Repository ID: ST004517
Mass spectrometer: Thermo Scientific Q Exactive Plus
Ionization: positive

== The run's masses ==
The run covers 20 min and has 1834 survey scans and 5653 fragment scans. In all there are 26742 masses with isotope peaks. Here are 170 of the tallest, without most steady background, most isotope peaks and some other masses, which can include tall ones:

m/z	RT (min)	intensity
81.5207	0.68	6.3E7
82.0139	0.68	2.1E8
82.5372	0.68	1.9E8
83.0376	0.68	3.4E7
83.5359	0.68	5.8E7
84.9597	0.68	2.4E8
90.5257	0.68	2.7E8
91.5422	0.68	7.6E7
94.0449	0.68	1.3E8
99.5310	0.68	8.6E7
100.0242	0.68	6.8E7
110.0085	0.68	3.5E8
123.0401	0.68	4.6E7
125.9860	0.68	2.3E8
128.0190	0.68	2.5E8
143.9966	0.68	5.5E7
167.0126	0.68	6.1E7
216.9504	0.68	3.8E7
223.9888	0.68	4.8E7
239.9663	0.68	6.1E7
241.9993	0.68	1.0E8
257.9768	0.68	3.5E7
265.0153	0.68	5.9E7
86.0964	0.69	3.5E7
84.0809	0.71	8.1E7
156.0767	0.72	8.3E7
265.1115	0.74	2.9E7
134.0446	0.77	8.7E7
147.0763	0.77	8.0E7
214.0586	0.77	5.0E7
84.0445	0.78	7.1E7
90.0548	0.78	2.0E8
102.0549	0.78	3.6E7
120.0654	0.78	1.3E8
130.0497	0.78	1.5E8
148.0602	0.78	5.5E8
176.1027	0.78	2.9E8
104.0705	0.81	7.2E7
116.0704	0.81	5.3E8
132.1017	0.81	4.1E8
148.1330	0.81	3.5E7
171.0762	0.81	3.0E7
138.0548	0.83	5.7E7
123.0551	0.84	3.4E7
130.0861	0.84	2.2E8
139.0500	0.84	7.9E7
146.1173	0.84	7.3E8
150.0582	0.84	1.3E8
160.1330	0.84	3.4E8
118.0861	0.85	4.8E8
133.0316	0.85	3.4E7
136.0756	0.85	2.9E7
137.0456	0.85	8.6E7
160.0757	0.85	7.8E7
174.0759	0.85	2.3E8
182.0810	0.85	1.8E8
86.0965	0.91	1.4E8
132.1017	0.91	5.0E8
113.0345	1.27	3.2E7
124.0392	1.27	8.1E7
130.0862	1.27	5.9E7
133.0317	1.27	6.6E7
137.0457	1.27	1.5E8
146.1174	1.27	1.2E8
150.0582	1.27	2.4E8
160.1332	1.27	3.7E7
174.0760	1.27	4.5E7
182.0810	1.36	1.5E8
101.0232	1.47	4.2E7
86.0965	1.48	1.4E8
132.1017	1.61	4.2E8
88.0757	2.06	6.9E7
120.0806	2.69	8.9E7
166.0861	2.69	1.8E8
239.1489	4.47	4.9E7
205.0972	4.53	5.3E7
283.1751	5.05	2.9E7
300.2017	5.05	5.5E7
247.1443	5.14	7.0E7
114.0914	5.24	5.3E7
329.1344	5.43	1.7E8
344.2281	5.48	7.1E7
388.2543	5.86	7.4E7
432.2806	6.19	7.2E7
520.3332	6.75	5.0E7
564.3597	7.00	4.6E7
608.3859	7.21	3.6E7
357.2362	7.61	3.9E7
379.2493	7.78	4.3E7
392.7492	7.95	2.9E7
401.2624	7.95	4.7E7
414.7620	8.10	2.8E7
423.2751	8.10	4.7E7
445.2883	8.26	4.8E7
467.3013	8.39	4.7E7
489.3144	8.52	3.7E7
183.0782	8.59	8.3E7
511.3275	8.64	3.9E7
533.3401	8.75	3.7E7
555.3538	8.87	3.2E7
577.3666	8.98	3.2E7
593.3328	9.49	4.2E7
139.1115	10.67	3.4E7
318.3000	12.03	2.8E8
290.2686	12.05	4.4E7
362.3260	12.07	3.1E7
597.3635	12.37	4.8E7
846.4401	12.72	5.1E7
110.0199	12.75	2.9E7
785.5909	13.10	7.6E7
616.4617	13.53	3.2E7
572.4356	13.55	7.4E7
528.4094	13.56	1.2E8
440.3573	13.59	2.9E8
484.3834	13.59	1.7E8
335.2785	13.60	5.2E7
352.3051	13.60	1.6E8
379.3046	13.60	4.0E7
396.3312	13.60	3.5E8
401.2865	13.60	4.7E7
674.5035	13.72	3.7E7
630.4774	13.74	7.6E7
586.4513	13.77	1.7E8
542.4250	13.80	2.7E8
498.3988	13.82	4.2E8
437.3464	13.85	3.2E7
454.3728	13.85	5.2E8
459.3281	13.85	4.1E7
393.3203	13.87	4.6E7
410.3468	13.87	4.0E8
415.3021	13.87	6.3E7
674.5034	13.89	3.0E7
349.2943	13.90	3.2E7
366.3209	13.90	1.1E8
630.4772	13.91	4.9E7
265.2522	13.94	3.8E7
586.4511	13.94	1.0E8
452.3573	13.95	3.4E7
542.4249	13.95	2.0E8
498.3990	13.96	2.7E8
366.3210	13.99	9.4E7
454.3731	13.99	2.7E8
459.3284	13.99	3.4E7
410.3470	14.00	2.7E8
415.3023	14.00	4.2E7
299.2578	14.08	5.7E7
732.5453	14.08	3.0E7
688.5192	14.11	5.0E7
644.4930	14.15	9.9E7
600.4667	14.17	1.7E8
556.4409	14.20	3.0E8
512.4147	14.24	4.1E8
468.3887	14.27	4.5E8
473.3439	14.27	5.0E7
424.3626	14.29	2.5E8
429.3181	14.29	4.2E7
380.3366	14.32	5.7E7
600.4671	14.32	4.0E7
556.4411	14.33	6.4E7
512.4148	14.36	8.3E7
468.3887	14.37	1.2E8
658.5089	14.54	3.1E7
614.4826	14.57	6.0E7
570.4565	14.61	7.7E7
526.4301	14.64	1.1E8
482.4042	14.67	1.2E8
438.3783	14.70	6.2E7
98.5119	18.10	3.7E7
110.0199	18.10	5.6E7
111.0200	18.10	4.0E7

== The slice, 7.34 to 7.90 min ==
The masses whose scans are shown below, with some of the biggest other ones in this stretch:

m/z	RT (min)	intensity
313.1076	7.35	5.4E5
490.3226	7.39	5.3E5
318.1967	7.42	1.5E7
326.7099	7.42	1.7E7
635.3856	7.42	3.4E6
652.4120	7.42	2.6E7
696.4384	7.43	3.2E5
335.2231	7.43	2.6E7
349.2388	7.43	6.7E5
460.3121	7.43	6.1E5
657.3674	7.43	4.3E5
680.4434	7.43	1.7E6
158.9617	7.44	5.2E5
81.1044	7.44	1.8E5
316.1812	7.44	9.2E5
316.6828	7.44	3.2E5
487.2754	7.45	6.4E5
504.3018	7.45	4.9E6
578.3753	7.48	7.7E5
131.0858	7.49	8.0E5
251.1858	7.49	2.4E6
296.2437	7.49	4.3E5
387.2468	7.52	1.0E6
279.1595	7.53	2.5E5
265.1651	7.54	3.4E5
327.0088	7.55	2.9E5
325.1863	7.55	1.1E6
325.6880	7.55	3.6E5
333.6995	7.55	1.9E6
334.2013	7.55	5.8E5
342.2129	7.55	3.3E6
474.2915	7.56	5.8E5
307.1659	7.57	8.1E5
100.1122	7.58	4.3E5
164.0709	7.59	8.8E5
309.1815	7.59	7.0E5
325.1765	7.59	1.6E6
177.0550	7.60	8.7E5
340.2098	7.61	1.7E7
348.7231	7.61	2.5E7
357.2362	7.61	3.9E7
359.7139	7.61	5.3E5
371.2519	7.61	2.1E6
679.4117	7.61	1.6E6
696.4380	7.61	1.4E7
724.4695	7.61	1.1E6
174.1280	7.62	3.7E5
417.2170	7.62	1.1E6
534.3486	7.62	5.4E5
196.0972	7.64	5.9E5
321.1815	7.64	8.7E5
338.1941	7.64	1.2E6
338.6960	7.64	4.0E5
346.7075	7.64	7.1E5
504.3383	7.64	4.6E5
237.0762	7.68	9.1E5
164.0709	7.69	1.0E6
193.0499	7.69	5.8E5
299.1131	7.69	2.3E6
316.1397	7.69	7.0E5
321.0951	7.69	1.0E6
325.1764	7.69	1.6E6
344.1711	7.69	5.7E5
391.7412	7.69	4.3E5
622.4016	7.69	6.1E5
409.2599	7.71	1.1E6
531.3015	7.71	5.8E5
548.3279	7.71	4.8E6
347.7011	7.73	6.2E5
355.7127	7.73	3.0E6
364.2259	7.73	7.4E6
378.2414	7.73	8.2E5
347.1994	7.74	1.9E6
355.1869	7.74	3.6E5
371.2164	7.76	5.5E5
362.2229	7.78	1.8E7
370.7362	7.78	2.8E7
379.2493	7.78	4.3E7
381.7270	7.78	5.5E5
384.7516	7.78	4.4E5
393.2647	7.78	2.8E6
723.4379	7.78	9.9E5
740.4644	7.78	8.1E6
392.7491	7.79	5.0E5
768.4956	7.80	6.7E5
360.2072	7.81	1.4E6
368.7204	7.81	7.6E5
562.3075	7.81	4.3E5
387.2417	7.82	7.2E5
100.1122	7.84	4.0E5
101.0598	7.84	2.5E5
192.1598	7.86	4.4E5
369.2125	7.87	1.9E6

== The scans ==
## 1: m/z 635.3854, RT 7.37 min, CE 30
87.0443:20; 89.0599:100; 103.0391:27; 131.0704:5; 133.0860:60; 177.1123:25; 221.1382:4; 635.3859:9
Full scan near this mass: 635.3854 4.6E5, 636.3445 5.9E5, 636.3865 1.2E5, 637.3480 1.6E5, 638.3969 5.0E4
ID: [M+H]+ of C28H58O15, probably HO-PEG14-OH, OCCOCCOCCOCCOCCOCCOCCOCCOCCOCCOCCOCCOCCOCCO. Class: Organooxygen compounds.
Fragment ions:
  635.3859: C28H59O15+ (precursor)
  221.1382: C10H21O5+ (*CCOCCOCCOCCOCCO)
  177.1123: C8H17O4+ (*CCOCCOCCOCCO)
  131.0704: C6H11O3+
  103.0391: C4H7O3+
  89.0599: C4H9O2+ (*CCOCCO)
  87.0443: C4H7O2+
Candidates for C28H58O15 [M+H]+, with the chance of each:
  HO-PEG14-OH, OCCOCCOCCOCCOCCOCCOCCOCCOCCOCCOCCOCCOCCOCCO: 0.81
  none of these: 0.19

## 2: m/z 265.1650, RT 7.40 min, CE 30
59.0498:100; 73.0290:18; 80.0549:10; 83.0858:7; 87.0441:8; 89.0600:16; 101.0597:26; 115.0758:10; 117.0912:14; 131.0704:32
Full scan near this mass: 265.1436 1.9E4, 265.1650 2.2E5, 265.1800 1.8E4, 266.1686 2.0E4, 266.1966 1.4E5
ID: [M+H]+ of C12H24O6; best candidate, uncertain: 18-Crown-6, C1COCCOCCOCCOCCOCCO1. Class: Organooxygen compounds.
Fragment ions:
  131.0704: C6H11O3+
  117.0912: C6H13O2+
  115.0758: C6H11O2+
  101.0597: C5H9O2+
  89.0600: C4H9O2+
  87.0441: C4H7O2+
  83.0858: C6H11+
  73.0290: C3H5O2+
  59.0498: C3H7O+
Candidates for C12H24O6 [M+H]+, with the chance of each:
  18-Crown-6, C1COCCOCCOCCOCCOCCO1: 0.61
  1,3,6,9,12,15-hexaoxacyclooctadecane, C1COCCOCCOCCOCCOCOC1: 0.12
  none of these: 0.27

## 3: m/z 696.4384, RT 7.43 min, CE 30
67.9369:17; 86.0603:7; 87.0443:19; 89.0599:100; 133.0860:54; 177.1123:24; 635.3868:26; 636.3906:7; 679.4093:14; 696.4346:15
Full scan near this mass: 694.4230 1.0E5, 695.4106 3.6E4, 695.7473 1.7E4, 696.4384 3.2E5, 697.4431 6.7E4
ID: Composition C30H66NO16+; not identified further. Class: Organooxygen compounds.
Fragment ions:
  696.4346: C30H66NO16+ (precursor)
  679.4093: C30H63O16+ (loss of NH3)
  635.3868: C28H59O15+ (loss of C2H7NO)
  177.1123: C8H17O4+
  89.0599: C4H9O2+
  87.0443: C4H7O2+

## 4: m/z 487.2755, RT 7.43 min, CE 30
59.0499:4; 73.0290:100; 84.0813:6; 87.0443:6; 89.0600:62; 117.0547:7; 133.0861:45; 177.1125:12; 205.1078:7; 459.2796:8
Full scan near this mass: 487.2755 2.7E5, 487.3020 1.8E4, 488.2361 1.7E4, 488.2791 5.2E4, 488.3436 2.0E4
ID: Tentative composition C21H43O12+.
Fragment ions:
  459.2796: C20H43O11+ (loss of CO)
  205.1078: C9H17O5+
  177.1125: C8H17O4+
  117.0547: C5H9O3+
  89.0600: C4H9O2+
  87.0443: C4H7O2+
  73.0290: C3H5O2+
  59.0499: C3H7O+
Candidates for C21H42O12 [M+H]+, with the chance of each:
  O=COCCOCCOCCOCCOCCOCCOCCOCCOCCOCCO (in silico): 0.14
  none of these: 0.86

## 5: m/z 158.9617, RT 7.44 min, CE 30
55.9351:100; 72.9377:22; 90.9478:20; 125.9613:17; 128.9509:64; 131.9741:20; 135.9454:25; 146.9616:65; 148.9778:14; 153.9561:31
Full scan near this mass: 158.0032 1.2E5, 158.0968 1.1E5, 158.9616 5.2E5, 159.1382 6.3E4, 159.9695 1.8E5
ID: Likely salt cluster ion.

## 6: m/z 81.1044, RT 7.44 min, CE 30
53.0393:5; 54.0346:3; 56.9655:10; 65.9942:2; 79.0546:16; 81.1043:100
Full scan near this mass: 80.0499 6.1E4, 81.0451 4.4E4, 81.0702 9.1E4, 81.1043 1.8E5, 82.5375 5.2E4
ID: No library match. No confident formula. The spectrum may be mixed.

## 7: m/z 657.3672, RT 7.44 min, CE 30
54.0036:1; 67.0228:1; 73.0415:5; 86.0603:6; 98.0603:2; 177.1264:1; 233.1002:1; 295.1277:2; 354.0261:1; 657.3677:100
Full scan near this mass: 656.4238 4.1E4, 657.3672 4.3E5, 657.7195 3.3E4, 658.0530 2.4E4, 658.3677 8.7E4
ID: Elutes with scan 1, and together they fit one molecule, C28H58O15, as [M+H]+ there and [M+Na]+ here. So this ion is probably C28H58NaO15+.

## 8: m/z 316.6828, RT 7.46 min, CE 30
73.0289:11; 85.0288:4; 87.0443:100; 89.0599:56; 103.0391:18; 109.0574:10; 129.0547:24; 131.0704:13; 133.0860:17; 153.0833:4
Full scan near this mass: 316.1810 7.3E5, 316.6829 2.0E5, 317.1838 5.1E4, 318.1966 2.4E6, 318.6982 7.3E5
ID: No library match. No confident formula. Small ions: 103.0391 C4H7O3+, 89.0599 C4H9O2+, 87.0443 C4H7O2+, 73.0289 C3H5O2+. Often a marker: 89.0599 (polyethylene glycol unit); isomers are possible. The spectrum may be mixed.

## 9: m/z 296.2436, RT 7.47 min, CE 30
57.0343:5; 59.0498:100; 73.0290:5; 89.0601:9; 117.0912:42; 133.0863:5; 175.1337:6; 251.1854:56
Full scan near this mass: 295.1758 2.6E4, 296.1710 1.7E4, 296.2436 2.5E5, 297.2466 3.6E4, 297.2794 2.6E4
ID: Likely formula C14H30O5 ([M+NH4]+, ion C14H34NO5+).
Fragment ions:
  251.1854: C12H27O5+ (loss of C2H7N)
  117.0912: C6H13O2+
  89.0601: C4H9O2+
  73.0290: C3H5O2+
  59.0498: C3H7O+
  57.0343: C3H5O+
Candidates for C14H30O5 [M+NH4]+, with the chance of each:
  CCOCC(C)OCC(C)OCC(C)OCC(C)O: 0.27
  2-[2-[2-(2-ethoxypropoxy)propoxy]propoxy]propan-1-ol, CCOC(C)COC(C)COC(C)COC(C)CO: 0.08
  CCOCCCOCCCOCCCOCCCO (in silico): 0.03
  none of these: 0.62

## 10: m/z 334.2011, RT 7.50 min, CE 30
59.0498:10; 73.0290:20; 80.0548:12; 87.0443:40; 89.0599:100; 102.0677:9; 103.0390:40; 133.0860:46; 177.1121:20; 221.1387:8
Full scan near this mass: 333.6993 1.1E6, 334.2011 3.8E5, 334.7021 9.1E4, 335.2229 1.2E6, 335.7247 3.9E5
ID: Tentative composition C19H28NO4+. This spectrum alone may not be enough to confirm it. The spectrum may be mixed.
Fragment ions:
  103.0390: C4H7O3+
  87.0443: C4H7O2+
  73.0290: C3H5O2+
  59.0498: C3H7O+

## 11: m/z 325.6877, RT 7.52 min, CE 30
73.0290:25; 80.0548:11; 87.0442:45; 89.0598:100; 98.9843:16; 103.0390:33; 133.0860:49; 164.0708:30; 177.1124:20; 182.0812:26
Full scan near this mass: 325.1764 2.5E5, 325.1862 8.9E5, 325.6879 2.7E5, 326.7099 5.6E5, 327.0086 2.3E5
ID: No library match. No confident formula. Small ions: 103.0390 C4H7O3+, 89.0598 C4H9O2+, 87.0442 C4H7O2+, 73.0290 C3H5O2+. Often a marker: 89.0598 (polyethylene glycol unit); isomers are possible. The spectrum may be mixed.

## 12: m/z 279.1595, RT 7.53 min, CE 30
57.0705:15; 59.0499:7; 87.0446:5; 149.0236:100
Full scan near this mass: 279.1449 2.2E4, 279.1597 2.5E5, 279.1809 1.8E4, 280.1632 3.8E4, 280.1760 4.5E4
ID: Likely formula C16H22O4 ([M+H]+, ion C16H23O4+). Class: Benzene and substituted derivatives.
Fragment ions:
  149.0236: C8H5O3+
  87.0446: C4H7O2+
  59.0499: C3H7O+
  57.0705: C4H9+

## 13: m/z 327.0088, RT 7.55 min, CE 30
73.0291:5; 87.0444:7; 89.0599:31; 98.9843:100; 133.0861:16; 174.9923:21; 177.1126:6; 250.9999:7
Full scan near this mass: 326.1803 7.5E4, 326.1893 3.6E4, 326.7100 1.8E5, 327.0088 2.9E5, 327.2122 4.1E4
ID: Composition C9H19Cl3O4P+; not identified further. The spectrum may be mixed.

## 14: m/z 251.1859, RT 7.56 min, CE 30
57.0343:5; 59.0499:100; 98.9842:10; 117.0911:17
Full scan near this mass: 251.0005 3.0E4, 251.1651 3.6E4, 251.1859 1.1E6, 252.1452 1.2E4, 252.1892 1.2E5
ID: [M+H]+ of C12H26O5; best candidate, uncertain: Tetrapropylene glycol, CC(O)COC(C)COC(C)COC(C)CO. Class: Organooxygen compounds.
Fragment ions:
  117.0911: C6H13O2+
  59.0499: C3H7O+
  57.0343: C3H5O+
Candidates for C12H26O5 [M+H]+, with the chance of each:
  Tetrapropylene glycol, CC(O)COC(C)COC(C)COC(C)CO: 0.54
  CC(O)COCC(C)OC(C)COCC(C)O: 0.07
  1-[2-[2-(2-hydroxypropoxy)propoxy]propoxy]propan-2-ol, CC(O)COCC(C)OCC(C)OCC(C)O: 0.06
  3-[3-[3-(3-hydroxypropoxy)propoxy]propoxy]propan-1-ol, OCCCOCCCOCCCOCCCO: 0.04
  none of these: 0.29

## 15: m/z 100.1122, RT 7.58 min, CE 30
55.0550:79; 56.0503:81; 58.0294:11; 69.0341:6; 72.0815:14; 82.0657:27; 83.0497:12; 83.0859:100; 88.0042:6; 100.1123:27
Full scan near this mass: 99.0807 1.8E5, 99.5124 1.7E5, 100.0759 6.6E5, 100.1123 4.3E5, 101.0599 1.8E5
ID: Likely formula C6H13N ([M+H]+, ion C6H14N+). Class: Organonitrogen compounds.
Fragment ions:
  100.1123: C6H14N+ (precursor)
  83.0859: C6H11+ (loss of NH3)
  72.0815: C4H10N+ (loss of C2H4)
  56.0503: C3H6N+ (loss of C3H8)
  55.0550: C4H7+ (loss of C2H7N)
Candidates for C6H13N [M+H]+, with the chance of each:
  Cyclohexylamine, NC1CCCCC1: 0.45
  none of these: 0.55

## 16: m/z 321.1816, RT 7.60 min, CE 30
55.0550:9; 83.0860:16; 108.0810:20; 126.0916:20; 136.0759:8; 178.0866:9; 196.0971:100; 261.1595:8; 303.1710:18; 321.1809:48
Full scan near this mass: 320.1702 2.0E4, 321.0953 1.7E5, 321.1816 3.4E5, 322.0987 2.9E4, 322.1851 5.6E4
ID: Tentative composition C17H25N2O4+.
Fragment ions:
  321.1809: C17H25N2O4+ (precursor)
  303.1710: C17H23N2O3+ (loss of H2O)
  261.1595: C15H21N2O2+ (loss of C2H4O2)
  196.0971: C10H14NO3+
  178.0866: C10H12NO2+
  136.0759: C8H10NO+
  126.0916: C7H12NO+
  108.0810: C7H10N+
  83.0860: C6H11+
  55.0550: C4H7+

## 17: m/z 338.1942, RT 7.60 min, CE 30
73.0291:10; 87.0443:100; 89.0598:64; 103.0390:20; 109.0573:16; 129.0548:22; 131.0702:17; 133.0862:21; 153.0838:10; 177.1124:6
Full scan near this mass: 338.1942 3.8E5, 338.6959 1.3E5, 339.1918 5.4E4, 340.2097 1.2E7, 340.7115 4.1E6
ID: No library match. Formula candidates: C16H29NNaO5+ 0.16. Small ions: 131.0702 C6H11O3+, 129.0548 C6H9O3+, 103.0390 C4H7O3+, 89.0598 C4H9O2+, 87.0443 C4H7O2+, 73.0291 C3H5O2+. Often a marker: 89.0598 (polyethylene glycol unit); isomers are possible.

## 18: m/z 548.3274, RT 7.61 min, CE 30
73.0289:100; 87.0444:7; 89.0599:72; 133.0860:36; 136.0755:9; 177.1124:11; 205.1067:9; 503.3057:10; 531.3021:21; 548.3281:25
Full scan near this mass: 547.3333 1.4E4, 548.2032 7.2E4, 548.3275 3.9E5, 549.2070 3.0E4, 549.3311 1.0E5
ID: Likely formula C23H46O13 ([M+NH4]+, ion C23H50NO13+). Class: Carboxylic acids and derivatives.
Fragment ions:
  548.3281: C23H50NO13+ (precursor)
  531.3021: C23H47O13+ (loss of NH3)
  503.3057: C22H47O12+ (loss of CH3NO)
  205.1067: C9H17O5+
  177.1124: C8H17O4+
  89.0599: C4H9O2+
  87.0444: C4H7O2+
  73.0289: C3H5O2+
Candidates for C23H46O13 [M+NH4]+, with the chance of each:
  O=COCCOCCOCCOCCOCCOCCOCCOCCOCCOCCOCCO (in silico): 0.20
  none of these: 0.80

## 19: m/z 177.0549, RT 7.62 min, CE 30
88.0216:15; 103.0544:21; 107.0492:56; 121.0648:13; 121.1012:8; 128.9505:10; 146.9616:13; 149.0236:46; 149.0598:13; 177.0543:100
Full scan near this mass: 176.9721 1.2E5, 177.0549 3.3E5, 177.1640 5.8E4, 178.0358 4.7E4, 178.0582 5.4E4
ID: Composition C10H9O3+; not identified further.
Fragment ions:
  177.0543: C10H9O3+ (precursor)
  149.0598: C9H9O2+ (loss of CO)
  149.0236: C8H5O3+ (loss of C2H4)
  121.0648: C8H9O+ (loss of C2O2)
  107.0492: C7H7O+ (loss of C3H2O2)
  103.0544: C8H7+ (loss of C2H2O3)

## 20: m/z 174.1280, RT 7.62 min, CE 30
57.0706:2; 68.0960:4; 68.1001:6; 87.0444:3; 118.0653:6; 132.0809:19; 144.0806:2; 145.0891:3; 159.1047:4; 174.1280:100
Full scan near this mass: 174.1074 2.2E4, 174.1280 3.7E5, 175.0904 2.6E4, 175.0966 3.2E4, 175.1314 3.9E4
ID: [M+H]+ of C12H15N; best candidate, uncertain: 2,2,4-Trimethyl-1,2-dihydroquinoline, CC1=CC(C)(C)Nc2ccccc21. Class: Quinolines and derivatives.
Fragment ions:
  174.1280: C12H16N+ (precursor)
  159.1047: C11H13N+•
  145.0891: C10H11N+•
  144.0806: C10H10N+ (loss of C2H6)
  132.0809: C9H10N+ (loss of C3H6)
  118.0653: C8H8N+ (loss of C4H8)
  57.0706: C4H9+
Candidates for C12H15N [M+H]+, with the chance of each:
  2,2,4-Trimethyl-1,2-dihydroquinoline, CC1=CC(C)(C)Nc2ccccc21: 0.63
  none of these: 0.37

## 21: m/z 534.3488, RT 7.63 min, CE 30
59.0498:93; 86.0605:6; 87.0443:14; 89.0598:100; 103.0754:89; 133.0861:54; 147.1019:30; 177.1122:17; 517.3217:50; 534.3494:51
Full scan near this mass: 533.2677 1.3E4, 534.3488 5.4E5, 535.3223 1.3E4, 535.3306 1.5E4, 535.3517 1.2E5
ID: [M+NH4]+ of C23H48O12, probably COCCOCCOCCOCCOCCOCCOCCOCCOCCOCCOCCO. Class: Organooxygen compounds.
Fragment ions:
  534.3494: C23H52NO12+ (precursor)
  517.3217: C23H49O12+ (loss of NH3)
  177.1122: C8H17O4+
  147.1019: C7H15O3+ (*CCOCCOCCOC)
  103.0754: C5H11O2+ (*CCOCCOC)
  89.0598: C4H9O2+
  87.0443: C4H7O2+
  59.0498: C3H7O+
Candidates for C23H48O12 [M+NH4]+, with the chance of each:
  COCCOCCOCCOCCOCCOCCOCCOCCOCCOCCOCCO: 0.72
  none of these: 0.28

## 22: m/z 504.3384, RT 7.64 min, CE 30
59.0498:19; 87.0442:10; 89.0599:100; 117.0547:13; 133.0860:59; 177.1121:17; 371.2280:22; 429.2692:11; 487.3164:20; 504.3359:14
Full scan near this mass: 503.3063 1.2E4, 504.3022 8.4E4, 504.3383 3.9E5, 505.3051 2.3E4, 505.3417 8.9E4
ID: Likely formula C22H46O11 ([M+NH4]+, ion C22H50NO11+). Class: Organooxygen compounds.
Fragment ions:
  504.3359: C22H50NO11+ (precursor)
  429.2692: C19H41O10+ (loss of C3H9NO)
  371.2280: C16H35O9+
  177.1121: C8H17O4+
  117.0547: C5H9O3+
  89.0599: C4H9O2+
  87.0442: C4H7O2+
  59.0498: C3H7O+
Candidates for C22H46O11 [M+NH4]+, with the chance of each:
  CCOCCOCCOCCOCCOCCOCCOCCOCCOCCOCCO: 0.53
  OCCOCCOCCOCCOCCCCOCCOCCOCCOCCOCCO: 0.03
  none of these: 0.44

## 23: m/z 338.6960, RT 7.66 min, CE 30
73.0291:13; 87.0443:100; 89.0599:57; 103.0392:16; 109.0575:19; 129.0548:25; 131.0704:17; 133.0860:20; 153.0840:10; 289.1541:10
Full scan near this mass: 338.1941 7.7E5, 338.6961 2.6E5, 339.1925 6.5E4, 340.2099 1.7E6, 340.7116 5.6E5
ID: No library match. No confident formula. Small ions: 131.0704 C6H11O3+, 129.0548 C6H9O3+, 103.0392 C4H7O3+, 89.0599 C4H9O2+, 87.0443 C4H7O2+, 73.0291 C3H5O2+. Often a marker: 89.0599 (polyethylene glycol unit); isomers are possible. The spectrum may be mixed.

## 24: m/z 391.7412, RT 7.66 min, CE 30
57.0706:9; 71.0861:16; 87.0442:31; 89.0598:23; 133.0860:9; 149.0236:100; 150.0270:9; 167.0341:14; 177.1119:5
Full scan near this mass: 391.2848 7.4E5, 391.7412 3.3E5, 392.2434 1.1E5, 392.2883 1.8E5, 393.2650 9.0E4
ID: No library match. No confident formula. Small ions: 89.0598 C4H9O2+, 87.0442 C4H7O2+, 71.0861 C5H11+, 57.0706 C4H9+. Often a marker: 89.0598 (polyethylene glycol unit); isomers are possible. The spectrum may be mixed.

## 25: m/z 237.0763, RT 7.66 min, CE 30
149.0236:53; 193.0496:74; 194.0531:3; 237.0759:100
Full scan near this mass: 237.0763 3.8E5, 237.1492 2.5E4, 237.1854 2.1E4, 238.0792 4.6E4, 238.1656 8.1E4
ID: Likely formula C12H12O5 ([M+H]+, ion C12H13O5+).
Fragment ions:
  237.0759: C12H13O5+ (precursor)
  193.0496: C10H9O4+ (loss of C2H4O)
  149.0236: C8H5O3+ (loss of C4H8O2)
Candidates, with the chance of each:
  O=C1OCCOCCOC(=O)c2cccc1c2 as [M+H]+: 0.13
  O=C1OCCOCCOC(=O)c2ccc1cc2 as [M+H]+: 0.12
  O=C1OCCOCCOC(=O)c2ccccc21 as [M+H]+: 0.08
  Bis(2-Hydroxyethyl) terephthalate, O=C(OCCO)c1ccc(C(=O)OCCO)cc1 as [M+H-H2O]+: 0.06
  none of these: 0.61

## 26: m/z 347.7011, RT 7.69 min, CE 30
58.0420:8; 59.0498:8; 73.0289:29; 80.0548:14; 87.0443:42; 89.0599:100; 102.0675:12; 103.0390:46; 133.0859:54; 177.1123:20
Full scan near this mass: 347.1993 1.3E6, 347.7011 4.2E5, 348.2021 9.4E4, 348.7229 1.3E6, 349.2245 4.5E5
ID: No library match. No confident formula. Small ions: 103.0390 C4H7O3+, 89.0599 C4H9O2+, 87.0443 C4H7O2+, 73.0289 C3H5O2+, 59.0498 C3H7O+. Often a marker: 89.0599 (polyethylene glycol unit); isomers are possible. The spectrum may be mixed.

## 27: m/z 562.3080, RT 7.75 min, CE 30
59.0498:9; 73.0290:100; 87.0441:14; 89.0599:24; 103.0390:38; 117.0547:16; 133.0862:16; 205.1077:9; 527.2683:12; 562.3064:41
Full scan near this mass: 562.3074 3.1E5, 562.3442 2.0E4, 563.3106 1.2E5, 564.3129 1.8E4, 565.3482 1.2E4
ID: Likely formula C23H44O14 ([M+NH4]+, ion C23H48NO14+). Class: Carboxylic acids and derivatives.
Fragment ions:
  562.3064: C23H48NO14+ (precursor)
  527.2683: C23H43O13+ (loss of H2O + NH3)
  205.1077: C9H17O5+
  117.0547: C5H9O3+
  103.0390: C4H7O3+
  89.0599: C4H9O2+
  87.0441: C4H7O2+
  73.0290: C3H5O2+
  59.0498: C3H7O+
Candidates for C23H44O14 [M+NH4]+, with the chance of each:
  O=COCCOCCOCCOCCOCCOCCOCCOCCOCCOCCOCC(=O)O (in silico): 0.15
  COC(=O)COCCOCCOCCOCCOCCOCCOCCOCCOCCOCC(=O)O: 0.06
  none of these: 0.79

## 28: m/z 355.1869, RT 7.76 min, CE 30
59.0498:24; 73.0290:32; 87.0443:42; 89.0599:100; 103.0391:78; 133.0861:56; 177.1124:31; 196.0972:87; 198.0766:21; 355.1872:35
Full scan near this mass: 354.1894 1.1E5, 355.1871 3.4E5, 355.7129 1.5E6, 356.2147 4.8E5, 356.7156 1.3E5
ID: Tentative composition C17H27N2O6+. Another ion of the same compound would help confirm this. The spectrum may be mixed.
Fragment ions:
  355.1872: C17H27N2O6+ (precursor)
  198.0766: C9H12NO4+
  196.0972: C10H14NO3+
  177.1124: C8H17O4+
  103.0391: C4H7O3+
  89.0599: C4H9O2+
  87.0443: C4H7O2+
  73.0290: C3H5O2+
  59.0498: C3H7O+

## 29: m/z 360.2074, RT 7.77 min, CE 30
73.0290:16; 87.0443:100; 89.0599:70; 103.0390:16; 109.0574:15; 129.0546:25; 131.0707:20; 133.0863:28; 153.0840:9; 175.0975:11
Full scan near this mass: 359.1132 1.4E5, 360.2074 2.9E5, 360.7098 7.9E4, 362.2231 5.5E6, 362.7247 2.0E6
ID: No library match. No confident formula. Small ions: 131.0707 C6H11O3+, 129.0546 C6H9O3+, 103.0390 C4H7O3+, 89.0599 C4H9O2+, 87.0443 C4H7O2+, 73.0290 C3H5O2+. Often a marker: 89.0599 (polyethylene glycol unit); isomers are possible.

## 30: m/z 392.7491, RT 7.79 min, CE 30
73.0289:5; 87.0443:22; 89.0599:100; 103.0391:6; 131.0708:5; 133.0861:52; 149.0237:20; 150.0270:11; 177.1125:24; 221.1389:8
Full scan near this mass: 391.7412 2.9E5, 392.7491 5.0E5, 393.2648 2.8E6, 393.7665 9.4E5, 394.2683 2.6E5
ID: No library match. No confident formula. Small ions: 131.0708 C6H11O3+, 103.0391 C4H7O3+, 89.0599 C4H9O2+, 87.0443 C4H7O2+, 73.0289 C3H5O2+. Often a marker: 89.0599 (polyethylene glycol unit); isomers are possible. The spectrum may be mixed.

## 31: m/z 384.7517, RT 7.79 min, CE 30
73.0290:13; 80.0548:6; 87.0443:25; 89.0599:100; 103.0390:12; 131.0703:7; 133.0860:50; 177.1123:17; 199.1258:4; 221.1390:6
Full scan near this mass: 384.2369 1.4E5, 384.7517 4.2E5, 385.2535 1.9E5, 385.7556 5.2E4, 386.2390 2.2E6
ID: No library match. No confident formula. Small ions: 131.0703 C6H11O3+, 103.0390 C4H7O3+, 89.0599 C4H9O2+, 87.0443 C4H7O2+, 73.0290 C3H5O2+. Often a marker: 89.0599 (polyethylene glycol unit); isomers are possible. The spectrum may be mixed.

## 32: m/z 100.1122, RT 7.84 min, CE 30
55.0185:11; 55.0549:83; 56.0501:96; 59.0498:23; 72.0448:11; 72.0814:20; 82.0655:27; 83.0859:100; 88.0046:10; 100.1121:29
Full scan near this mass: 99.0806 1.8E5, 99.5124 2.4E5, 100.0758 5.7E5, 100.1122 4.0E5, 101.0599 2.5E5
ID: Tentative composition C6H14N+. This spectrum alone may not be enough to confirm it. The spectrum may be mixed.
Fragment ions:
  100.1121: C6H14N+ (precursor)
  83.0859: C6H11+ (loss of NH3)
  72.0814: C4H10N+ (loss of C2H4)
  56.0501: C3H6N+ (loss of C3H8)
  55.0549: C4H7+ (loss of C2H7N)
Candidates for C6H13N [M+H]+, with the chance of each:
  Cyclohexylamine, NC1CCCCC1: 0.42
  none of these: 0.58

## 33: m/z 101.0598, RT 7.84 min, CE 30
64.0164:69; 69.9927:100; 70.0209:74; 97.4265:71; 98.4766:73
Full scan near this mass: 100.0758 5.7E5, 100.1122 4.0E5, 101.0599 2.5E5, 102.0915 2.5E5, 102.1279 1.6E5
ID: Tentative composition C5H9O2+. Much of the strong signal is not assigned to this ion.

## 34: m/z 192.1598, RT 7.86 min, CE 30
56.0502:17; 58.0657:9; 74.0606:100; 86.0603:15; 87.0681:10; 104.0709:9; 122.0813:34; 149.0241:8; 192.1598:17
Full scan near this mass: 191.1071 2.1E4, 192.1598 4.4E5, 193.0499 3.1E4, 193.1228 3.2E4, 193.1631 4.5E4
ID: Tentative composition C9H22NO3+.
Fragment ions:
  192.1598: C9H22NO3+ (precursor)
  122.0813: C4H12NO3+ (loss of C5H10)
  104.0709: C4H10NO2+ (loss of C5H12O)
  86.0603: C4H8NO+
  74.0606: C3H8NO+
  58.0657: C3H8N+
  56.0502: C3H6N+

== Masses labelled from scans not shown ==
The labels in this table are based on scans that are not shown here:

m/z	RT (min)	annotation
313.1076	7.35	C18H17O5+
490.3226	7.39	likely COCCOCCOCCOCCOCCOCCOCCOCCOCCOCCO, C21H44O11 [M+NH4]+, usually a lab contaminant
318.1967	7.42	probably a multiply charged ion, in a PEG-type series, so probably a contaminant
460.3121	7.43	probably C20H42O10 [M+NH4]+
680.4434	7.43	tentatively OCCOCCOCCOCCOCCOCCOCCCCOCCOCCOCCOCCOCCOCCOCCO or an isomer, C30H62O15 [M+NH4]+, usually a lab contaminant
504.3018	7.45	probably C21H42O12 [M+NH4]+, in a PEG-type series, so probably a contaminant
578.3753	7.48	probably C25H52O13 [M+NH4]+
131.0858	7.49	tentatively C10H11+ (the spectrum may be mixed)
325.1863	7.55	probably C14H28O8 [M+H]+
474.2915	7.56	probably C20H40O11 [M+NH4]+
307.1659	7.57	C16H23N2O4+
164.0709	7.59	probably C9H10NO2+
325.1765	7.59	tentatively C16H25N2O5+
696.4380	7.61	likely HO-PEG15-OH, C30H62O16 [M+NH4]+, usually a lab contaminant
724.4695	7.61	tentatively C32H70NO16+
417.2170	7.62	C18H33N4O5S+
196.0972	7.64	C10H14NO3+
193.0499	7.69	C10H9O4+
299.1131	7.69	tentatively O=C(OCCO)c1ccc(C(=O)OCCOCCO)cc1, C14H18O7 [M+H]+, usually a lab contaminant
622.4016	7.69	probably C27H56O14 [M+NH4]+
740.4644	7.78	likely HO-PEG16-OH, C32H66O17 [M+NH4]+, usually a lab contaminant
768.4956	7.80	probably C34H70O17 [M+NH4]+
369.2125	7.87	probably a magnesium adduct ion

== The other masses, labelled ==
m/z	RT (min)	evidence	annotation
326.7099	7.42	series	probably an ethoxylated polymer, in a series 44.026 Da apart in neutral mass
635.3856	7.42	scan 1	likely HO-PEG14-OH, C28H58O15 [M+H]+, usually a lab contaminant
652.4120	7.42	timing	probably [M+NH4]+ of the molecule that gives 635.3856 (likely HO-PEG14-OH), usually a lab contaminant
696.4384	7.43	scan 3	C30H66NO16+
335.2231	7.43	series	probably an ethoxylated polymer, in a series 44.026 Da apart in neutral mass
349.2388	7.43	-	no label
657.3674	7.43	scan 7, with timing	probably [M+Na]+ of the molecule that gives 635.3856 (likely HO-PEG14-OH), usually a lab contaminant
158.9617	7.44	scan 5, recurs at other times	probably a salt cluster ion (perhaps background, or a peak's tail)
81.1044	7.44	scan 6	no label
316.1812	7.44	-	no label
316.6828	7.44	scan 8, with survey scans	probably an isotope peak of 316.1812
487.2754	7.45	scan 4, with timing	probably [M+H]+ of the molecule that gives 504.3018 (C21H42O12), in a PEG-type series, so probably a contaminant
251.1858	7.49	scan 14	tentatively Tetrapropylene glycol, C12H26O5 [M+H]+, usually a lab contaminant
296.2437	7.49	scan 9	probably C14H30O5 [M+NH4]+
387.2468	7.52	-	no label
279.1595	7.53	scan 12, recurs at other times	probably C16H22O4 [M+H]+ (perhaps background, or a peak's tail)
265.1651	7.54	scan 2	tentatively 18-Crown-6, C12H24O6 [M+H]+, usually a lab contaminant
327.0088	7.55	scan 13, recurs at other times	probably C9H19Cl3O4P+ (the spectrum may be mixed) (perhaps background, or a peak's tail)
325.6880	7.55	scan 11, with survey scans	probably an isotope peak of 325.1863
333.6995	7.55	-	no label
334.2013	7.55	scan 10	tentatively C19H28NO4+ (the spectrum may be mixed)
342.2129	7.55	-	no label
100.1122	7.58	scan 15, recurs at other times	probably C6H13N [M+H]+ (perhaps background, or a peak's tail)
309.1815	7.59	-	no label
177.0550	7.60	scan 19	C10H9O3+
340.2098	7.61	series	probably an ethoxylated polymer, in a series 44.026 Da apart in neutral mass
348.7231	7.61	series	probably an ethoxylated polymer, in a series 44.026 Da apart in neutral mass
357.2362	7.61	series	probably an ethoxylated polymer, in a series 44.026 Da apart in neutral mass
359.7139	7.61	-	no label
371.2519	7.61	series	probably an ethoxylated polymer, in a series 44.026 Da apart in neutral mass
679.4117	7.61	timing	probably [M+H]+ of the molecule that gives 696.4380 (likely HO-PEG15-OH), usually a lab contaminant
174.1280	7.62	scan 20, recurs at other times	tentatively 2,2,4-Trimethyl-1,2-dihydroquinoline, C12H15N [M+H]+, usually a lab contaminant (perhaps background, or a peak's tail)
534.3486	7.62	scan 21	likely COCCOCCOCCOCCOCCOCCOCCOCCOCCOCCOCCO, C23H48O12 [M+NH4]+, usually a lab contaminant
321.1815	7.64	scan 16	tentatively C17H25N2O4+
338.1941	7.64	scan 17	no label
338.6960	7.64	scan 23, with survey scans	probably an isotope peak of 338.1941
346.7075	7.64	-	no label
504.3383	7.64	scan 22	probably C22H46O11 [M+NH4]+
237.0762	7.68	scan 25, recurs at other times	probably C12H12O5 [M+H]+ (perhaps background, or a peak's tail)
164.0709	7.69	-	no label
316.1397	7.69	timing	probably [M+NH4]+ of the molecule that gives 299.1131 (tentatively O=C(OCCO)c1ccc(C(=O)OCCOCCO)cc1), usually a lab contaminant
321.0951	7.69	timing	probably [M+Na]+ of the molecule that gives 299.1131 (tentatively O=C(OCCO)c1ccc(C(=O)OCCOCCO)cc1), usually a lab contaminant
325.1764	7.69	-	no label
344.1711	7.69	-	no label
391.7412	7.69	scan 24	no label
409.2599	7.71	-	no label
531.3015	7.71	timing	probably [M+H]+ of the molecule that gives 548.3279 (C23H46O13), in a PEG-type series, so probably a contaminant
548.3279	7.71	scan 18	probably C23H46O13 [M+NH4]+, in a PEG-type series, so probably a contaminant
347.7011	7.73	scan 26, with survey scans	probably an isotope peak of 347.1994
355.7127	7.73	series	probably an ethoxylated polymer, in a series 44.026 Da apart in neutral mass
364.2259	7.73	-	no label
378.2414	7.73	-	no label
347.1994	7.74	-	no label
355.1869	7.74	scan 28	tentatively C17H27N2O6+ (the spectrum may be mixed)
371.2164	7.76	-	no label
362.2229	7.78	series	probably an ethoxylated polymer, in a series 44.026 Da apart in neutral mass
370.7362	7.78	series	probably an ethoxylated polymer, in a series 44.026 Da apart in neutral mass
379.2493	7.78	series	probably an ethoxylated polymer, in a series 44.026 Da apart in neutral mass
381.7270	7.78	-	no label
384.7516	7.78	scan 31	no label
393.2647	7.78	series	probably an ethoxylated polymer, in a series 44.026 Da apart in neutral mass
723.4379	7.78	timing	probably [M+H]+ of the molecule that gives 740.4644 (likely HO-PEG16-OH), usually a lab contaminant
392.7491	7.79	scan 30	no label
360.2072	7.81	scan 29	no label
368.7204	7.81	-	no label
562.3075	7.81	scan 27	probably C23H44O14 [M+NH4]+
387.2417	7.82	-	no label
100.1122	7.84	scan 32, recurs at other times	tentatively C6H14N+ (the spectrum may be mixed) (perhaps background, or a peak's tail)
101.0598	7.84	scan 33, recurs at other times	tentatively C5H9O2+ (the spectrum may be mixed) (perhaps background, or a peak's tail)
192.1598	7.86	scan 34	tentatively C9H22NO3+

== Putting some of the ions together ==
- At 7.42 min, 3 masses probably come from one molecule, likely HO-PEG14-OH (C28H58O15), usually a lab contaminant: 635.3856 [M+H]+, 657.3674 [M+Na]+ and 652.4120 [M+NH4]+.
- At 7.45 min, 2 masses probably come from one molecule, C21H42O12, in a PEG-type series, so probably a contaminant: 504.3018 [M+NH4]+ and 487.2754 [M+H]+.
- At 7.61 min, 2 masses probably come from one molecule, likely HO-PEG15-OH (C30H62O16), usually a lab contaminant: 696.4380 [M+NH4]+ and 679.4117 [M+H]+.
- At 7.69 min, 3 masses probably come from one molecule, tentatively O=C(OCCO)c1ccc(C(=O)OCCOCCO)cc1 (C14H18O7), usually a lab contaminant: 299.1131 [M+H]+, 321.0951 [M+Na]+ and 316.1397 [M+NH4]+.
- At 7.71 min, 2 masses probably come from one molecule, C23H46O13, in a PEG-type series, so probably a contaminant: 548.3279 [M+NH4]+ and 531.3015 [M+H]+.
- At 7.78 min, 2 masses probably come from one molecule, likely HO-PEG16-OH (C32H66O17), usually a lab contaminant: 740.4644 [M+NH4]+ and 723.4379 [M+H]+.